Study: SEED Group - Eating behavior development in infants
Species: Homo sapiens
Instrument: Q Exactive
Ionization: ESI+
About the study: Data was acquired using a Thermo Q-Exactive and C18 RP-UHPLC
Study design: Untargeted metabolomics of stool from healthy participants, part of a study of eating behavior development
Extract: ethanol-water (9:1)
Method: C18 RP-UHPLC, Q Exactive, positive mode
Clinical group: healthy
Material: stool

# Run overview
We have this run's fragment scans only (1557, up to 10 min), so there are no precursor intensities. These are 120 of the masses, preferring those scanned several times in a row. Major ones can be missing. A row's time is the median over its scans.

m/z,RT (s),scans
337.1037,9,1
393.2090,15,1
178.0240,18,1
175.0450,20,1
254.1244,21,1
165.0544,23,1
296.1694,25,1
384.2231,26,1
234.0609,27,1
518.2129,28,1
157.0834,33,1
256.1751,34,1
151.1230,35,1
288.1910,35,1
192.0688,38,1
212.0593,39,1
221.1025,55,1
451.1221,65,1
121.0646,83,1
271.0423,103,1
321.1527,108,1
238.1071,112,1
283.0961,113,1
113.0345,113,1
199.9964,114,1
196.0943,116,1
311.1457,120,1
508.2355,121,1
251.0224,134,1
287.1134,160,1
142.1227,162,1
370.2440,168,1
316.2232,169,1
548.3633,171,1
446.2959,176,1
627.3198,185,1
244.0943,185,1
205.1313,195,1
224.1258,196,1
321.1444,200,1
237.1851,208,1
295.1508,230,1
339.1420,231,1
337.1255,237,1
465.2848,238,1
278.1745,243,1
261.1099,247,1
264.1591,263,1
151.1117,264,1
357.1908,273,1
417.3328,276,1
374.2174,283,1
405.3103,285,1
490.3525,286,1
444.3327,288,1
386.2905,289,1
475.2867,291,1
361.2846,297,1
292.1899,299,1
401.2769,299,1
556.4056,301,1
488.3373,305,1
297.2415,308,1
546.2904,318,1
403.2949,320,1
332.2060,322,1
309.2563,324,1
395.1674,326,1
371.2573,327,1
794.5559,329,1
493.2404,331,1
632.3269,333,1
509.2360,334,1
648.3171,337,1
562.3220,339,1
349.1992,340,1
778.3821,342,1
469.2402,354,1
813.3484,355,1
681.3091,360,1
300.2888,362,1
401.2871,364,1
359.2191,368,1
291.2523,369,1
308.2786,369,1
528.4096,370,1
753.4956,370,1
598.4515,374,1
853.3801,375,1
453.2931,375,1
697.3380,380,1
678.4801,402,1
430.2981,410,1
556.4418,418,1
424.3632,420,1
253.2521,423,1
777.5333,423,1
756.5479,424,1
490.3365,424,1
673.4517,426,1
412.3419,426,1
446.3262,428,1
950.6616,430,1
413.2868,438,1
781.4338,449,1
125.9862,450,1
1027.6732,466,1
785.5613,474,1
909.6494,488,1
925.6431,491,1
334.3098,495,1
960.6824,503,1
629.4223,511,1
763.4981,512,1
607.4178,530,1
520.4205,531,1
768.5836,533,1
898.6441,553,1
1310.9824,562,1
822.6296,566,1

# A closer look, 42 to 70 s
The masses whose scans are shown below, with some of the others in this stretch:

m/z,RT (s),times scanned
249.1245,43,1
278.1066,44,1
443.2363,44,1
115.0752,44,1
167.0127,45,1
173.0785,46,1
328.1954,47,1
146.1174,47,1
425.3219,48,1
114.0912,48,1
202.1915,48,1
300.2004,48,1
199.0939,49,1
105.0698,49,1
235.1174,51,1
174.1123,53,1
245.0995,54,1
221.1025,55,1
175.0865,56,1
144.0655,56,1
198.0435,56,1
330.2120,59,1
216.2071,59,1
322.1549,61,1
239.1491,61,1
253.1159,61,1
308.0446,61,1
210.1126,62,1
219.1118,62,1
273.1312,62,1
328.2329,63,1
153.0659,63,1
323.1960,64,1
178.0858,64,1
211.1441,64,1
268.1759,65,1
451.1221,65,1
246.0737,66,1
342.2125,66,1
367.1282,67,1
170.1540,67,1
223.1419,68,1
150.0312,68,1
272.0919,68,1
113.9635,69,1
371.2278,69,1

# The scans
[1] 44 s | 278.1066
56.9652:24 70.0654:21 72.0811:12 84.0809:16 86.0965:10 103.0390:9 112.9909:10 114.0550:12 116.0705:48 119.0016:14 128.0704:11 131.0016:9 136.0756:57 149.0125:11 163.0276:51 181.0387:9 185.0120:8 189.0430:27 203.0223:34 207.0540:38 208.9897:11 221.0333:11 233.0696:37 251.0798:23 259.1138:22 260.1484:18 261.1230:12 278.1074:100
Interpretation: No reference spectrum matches. No formula scored well. Small ions: 136.0756 C8H10NO+, 116.0705 C5H10NO2+, 114.0550 C5H8NO2+, 103.0390 C4H7O3+, 86.0965 C5H12N+, 84.0809 C5H10N+, 72.0811 C4H10N+, 70.0654 C4H8N+.

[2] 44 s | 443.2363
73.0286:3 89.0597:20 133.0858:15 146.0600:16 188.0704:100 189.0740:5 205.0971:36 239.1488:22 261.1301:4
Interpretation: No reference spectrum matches. No formula scored well. Small ions: 89.0597 C4H9O2+.

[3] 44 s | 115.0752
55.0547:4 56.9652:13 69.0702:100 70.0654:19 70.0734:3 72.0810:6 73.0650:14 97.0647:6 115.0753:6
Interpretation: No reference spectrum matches. No formula scored well. Losses from the precursor: C2H2O to 73.0650, CH2O2 to 69.0702. Small ions: 97.0647 C6H9O+, 73.0650 C4H9O+, 70.0654 C4H8N+, 69.0702 C5H9+.

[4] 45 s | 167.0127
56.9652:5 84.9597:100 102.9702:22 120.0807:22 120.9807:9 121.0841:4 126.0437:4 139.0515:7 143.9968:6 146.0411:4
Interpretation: Probably not a sample metabolite as such: calcium adduct ion, CaC5H7N2O2+. Confidence 0.86.

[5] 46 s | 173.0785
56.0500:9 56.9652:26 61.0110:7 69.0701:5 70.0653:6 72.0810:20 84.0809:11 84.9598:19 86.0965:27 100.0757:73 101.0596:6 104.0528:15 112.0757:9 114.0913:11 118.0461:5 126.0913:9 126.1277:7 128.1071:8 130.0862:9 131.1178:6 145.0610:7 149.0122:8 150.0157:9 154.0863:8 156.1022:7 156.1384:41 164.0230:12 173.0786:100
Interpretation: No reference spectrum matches. No formula scored well. Small ions: 145.0610 C5H9N2O3+, 101.0596 C5H9O2+, 100.0757 C5H10NO+, 70.0653 C4H8N+, 56.0500 C3H6N+.

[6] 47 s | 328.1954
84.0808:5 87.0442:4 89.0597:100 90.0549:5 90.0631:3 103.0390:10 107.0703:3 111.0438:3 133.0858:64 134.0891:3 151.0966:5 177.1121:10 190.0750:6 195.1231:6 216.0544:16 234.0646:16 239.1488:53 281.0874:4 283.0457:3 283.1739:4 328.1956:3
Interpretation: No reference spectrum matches. Tentative formulas, best first: C13H30NO8+, score 0.45. Small ions: 103.0390 C4H7O3+, 89.0597 C4H9O2+.

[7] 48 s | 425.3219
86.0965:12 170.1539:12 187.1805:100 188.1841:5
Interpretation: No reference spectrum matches. Tentative formulas, best first: C20H45N2O7+, score 0.21. Small ions: 170.1539 C10H20NO+, 86.0965 C5H12N+.

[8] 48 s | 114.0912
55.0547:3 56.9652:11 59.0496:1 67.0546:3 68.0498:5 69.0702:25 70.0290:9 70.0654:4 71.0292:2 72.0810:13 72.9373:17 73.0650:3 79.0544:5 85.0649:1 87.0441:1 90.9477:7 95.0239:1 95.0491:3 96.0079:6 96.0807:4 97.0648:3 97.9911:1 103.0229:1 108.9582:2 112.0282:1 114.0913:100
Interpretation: Composition C6H12NO+; not identified further. May be an in-source fragment. Confidence 1.00.
Annotated peaks:
  55.0547: C4H7+
  59.0496: C3H7O+
  67.0546: C5H7+
  68.0498: C4H6N+
  69.0702: C5H9+
  70.0290: C3H4NO+
  70.0654: C4H8N+
  72.0810: C4H10N+
  73.0650: C4H9O+
  79.0544: C6H7+
  96.0807: C6H10N+
  97.0648: C6H9O+
  114.0913: C6H12NO+ (precursor)

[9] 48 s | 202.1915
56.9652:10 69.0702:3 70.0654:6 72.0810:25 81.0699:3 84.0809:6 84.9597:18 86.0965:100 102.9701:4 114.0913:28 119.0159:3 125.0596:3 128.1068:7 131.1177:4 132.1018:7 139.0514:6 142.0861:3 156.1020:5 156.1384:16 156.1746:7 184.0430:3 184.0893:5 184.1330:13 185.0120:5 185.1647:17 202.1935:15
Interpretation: C10H24N3O+; most likely C10H23N3O as [M+H]+. No structure assigned. Confidence 0.94.
Structure candidates for C10H23N3O [M+H]+, most likely first:
  N-[4-(4-aminobutylamino)butyl]acetamide, CC(=O)NCCCCNCCCCN, p=0.11
  N-[3-(4-aminobutylamino)propyl]propanamide, CCC(=O)NCCCNCCCCN (in silico), p=0.03
  other, p=0.86
Annotated peaks:
  70.0654: C4H8N+
  72.0810: C4H10N+
  84.0809: C5H10N+
  86.0965: C5H12N+
  114.0913: C6H12NO+
  128.1068: C7H14NO+
  156.1384: C9H18NO+
  185.1647: C10H21N2O+
  202.1935: C10H24N3O+ (precursor)

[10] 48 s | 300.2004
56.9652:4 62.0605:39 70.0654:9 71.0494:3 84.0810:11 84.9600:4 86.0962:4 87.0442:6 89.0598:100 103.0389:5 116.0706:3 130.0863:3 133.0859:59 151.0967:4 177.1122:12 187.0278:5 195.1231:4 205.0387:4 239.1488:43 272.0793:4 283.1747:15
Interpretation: Tentative composition C12H30NO7+. Confidence 0.88.
Annotated peaks:
  87.0442: C4H7O2+
  89.0598: C4H9O2+
  103.0389: C4H7O3+
  195.1231: C8H19O5+
  239.1488: C10H23O6+
  283.1747: C12H27O7+

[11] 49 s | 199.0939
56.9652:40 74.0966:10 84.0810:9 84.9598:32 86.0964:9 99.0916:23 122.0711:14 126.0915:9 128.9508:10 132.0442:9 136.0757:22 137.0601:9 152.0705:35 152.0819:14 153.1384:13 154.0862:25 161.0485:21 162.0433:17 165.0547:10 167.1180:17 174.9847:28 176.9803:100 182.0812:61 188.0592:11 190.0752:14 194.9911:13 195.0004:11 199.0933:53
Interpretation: Tentative composition C8H16NaO4+. Another ion of the same compound would help confirm this. Much of the strong signal is not assigned to this ion.

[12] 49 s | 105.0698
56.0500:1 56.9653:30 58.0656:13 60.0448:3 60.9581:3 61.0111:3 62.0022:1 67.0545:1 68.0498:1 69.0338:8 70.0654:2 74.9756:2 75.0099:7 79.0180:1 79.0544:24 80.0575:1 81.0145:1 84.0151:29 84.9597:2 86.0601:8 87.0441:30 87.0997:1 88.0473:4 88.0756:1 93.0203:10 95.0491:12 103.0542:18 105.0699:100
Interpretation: Composition C8H9+; not identified further. This scan alone may not settle the call.

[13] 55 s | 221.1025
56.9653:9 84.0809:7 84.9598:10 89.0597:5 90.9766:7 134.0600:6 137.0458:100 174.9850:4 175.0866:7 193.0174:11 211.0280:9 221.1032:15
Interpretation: C10H13N4O2+; most likely C10H12N4O2 as [M+H]+. No structure assigned. Confidence 0.90.
Annotated peaks:
  84.0809: C5H10N+
  134.0600: C8H8NO+
  137.0458: C5H5N4O+
  221.1032: C10H13N4O2+ (precursor)

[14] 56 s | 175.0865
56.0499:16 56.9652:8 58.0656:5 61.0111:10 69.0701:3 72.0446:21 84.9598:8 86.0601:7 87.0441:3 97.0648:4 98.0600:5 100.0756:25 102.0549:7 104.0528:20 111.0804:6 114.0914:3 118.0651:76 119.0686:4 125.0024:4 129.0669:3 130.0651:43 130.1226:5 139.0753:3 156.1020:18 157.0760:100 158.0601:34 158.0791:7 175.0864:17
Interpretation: C10H11N2O+; most likely C10H10N2O as [M+H]+. No structure assigned. Confidence 0.92.
Structure candidates for C10H10N2O [M+H]+, most likely first:
  2-amino-1-(1H-indol-3-yl)ethanone, NCC(=O)c1c[nH]c2ccccc12, p=0.33
  other, p=0.67
Annotated peaks:
  56.0499: C3H6N+
  72.0446: C3H6NO+
  86.0601: C4H8NO+
  98.0600: C5H8NO+
  118.0651: C8H8N+
  130.0651: C9H8N+
  157.0760: C10H9N2+
  158.0601: C10H8NO+
  175.0864: C10H11N2O+ (precursor)

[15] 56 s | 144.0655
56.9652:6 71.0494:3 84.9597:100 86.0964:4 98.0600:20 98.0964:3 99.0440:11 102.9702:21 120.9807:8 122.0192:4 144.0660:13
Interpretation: Composition C6H10NO3+; not identified further. Another ion of the same compound would help confirm this. Much of the strong signal is not assigned to this ion.

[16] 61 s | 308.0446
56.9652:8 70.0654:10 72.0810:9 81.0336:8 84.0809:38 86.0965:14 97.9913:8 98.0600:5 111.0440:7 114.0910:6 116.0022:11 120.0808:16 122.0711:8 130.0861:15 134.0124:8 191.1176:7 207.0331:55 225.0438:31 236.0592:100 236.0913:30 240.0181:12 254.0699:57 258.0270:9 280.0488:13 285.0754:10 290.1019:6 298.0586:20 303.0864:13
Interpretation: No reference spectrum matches. No formula scored well. Losses from the precursor: CO to 280.0488. Small ions: 122.0711 C6H8N3+, 120.0808 C8H10N+, 111.0440 C6H7O2+, 98.0600 C5H8NO+, 86.0965 C5H12N+, 84.0809 C5H10N+, 81.0336 C5H5O+, 72.0810 C4H10N+, 70.0654 C4H8N+.

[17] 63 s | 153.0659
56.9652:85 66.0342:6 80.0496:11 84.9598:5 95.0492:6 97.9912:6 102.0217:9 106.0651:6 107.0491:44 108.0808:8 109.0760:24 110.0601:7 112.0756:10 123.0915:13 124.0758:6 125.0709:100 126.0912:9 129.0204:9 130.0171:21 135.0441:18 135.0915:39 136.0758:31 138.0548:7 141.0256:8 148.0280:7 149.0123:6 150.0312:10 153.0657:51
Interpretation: C7H9N2O2+; most likely C7H8N2O2 as [M+H]+. No structure assigned.

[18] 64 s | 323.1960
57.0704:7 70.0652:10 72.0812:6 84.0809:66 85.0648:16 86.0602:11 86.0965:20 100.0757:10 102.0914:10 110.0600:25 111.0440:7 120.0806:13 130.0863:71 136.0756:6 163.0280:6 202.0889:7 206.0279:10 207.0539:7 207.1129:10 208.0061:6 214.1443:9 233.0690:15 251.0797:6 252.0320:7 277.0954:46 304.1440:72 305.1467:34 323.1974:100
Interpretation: Composition C17H27N2O4+; not identified further. This scan alone may not settle the call. Confidence 0.95.
Annotated peaks:
  57.0704: C4H9+
  70.0652: C4H8N+
  72.0812: C4H10N+
  84.0809: C5H10N+
  85.0648: C5H9O+
  86.0602: C4H8NO+
  86.0965: C5H12N+
  100.0757: C5H10NO+
  102.0914: C5H12NO+
  110.0600: C6H8NO+
  111.0440: C6H7O2+
  120.0806: C8H10N+
  130.0863: C6H12NO2+
  136.0756: C8H10NO+
  207.1129: C11H15N2O2+
  214.1443: C11H20NO3+
  323.1974: C17H27N2O4+ (precursor)

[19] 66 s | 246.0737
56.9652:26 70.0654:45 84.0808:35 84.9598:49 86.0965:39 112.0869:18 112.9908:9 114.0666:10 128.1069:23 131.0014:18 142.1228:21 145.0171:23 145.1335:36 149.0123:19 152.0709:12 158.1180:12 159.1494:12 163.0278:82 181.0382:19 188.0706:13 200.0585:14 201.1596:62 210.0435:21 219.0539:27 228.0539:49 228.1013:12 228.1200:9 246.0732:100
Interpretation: Tentative composition C11H13NNaO4+. Another ion of the same compound would help confirm this.

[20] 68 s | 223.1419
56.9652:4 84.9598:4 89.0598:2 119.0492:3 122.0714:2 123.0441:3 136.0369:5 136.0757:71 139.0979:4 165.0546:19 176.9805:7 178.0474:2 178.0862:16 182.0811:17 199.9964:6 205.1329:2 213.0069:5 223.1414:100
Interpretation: C10H20N2NaO2+; most likely C10H20N2O2 as [M+Na]+. No structure assigned. Another ion of the same compound would help confirm this. Confidence 0.91.
Annotated peaks:
  119.0492: C8H7O+
  136.0369: C5H7NNaO2+
  136.0757: C8H10NO+
  223.1414: C10H20N2NaO2+ (precursor)

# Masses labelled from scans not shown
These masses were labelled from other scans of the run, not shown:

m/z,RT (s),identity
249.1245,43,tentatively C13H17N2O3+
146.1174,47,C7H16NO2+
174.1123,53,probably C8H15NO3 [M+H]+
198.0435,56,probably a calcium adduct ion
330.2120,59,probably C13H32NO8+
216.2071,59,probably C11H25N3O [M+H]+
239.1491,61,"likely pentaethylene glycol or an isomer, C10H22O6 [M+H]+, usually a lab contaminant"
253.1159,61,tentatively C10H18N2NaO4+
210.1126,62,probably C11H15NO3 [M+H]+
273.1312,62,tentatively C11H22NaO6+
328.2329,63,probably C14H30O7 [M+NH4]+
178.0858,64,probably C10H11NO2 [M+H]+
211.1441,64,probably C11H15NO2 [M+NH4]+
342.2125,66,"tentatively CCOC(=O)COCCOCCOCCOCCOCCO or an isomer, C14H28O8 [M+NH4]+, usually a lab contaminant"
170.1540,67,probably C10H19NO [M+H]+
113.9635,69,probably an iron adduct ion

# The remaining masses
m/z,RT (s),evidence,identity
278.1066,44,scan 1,unassigned
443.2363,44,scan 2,unassigned
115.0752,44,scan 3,unassigned
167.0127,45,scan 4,probably a calcium adduct ion
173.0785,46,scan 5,unassigned
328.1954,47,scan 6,unassigned
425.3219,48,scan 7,unassigned
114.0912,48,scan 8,C6H12NO+
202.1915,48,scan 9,probably C10H23N3O [M+H]+
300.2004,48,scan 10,tentatively C12H30NO7+
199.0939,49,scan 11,tentatively C8H16NaO4+ (the spectrum may be mixed)
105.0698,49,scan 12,probably C8H9+
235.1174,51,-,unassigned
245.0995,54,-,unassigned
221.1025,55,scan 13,probably C10H12N4O2 [M+H]+
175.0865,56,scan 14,probably C10H10N2O [M+H]+
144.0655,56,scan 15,probably C6H10NO3+ (the spectrum may be mixed)
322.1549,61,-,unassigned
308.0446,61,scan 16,unassigned
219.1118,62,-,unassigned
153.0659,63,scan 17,probably C7H8N2O2 [M+H]+
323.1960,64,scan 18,probably C17H27N2O4+
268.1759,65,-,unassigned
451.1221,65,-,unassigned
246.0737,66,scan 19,tentatively C11H13NNaO4+
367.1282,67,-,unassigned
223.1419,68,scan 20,probably C10H20N2O2 [M+Na]+
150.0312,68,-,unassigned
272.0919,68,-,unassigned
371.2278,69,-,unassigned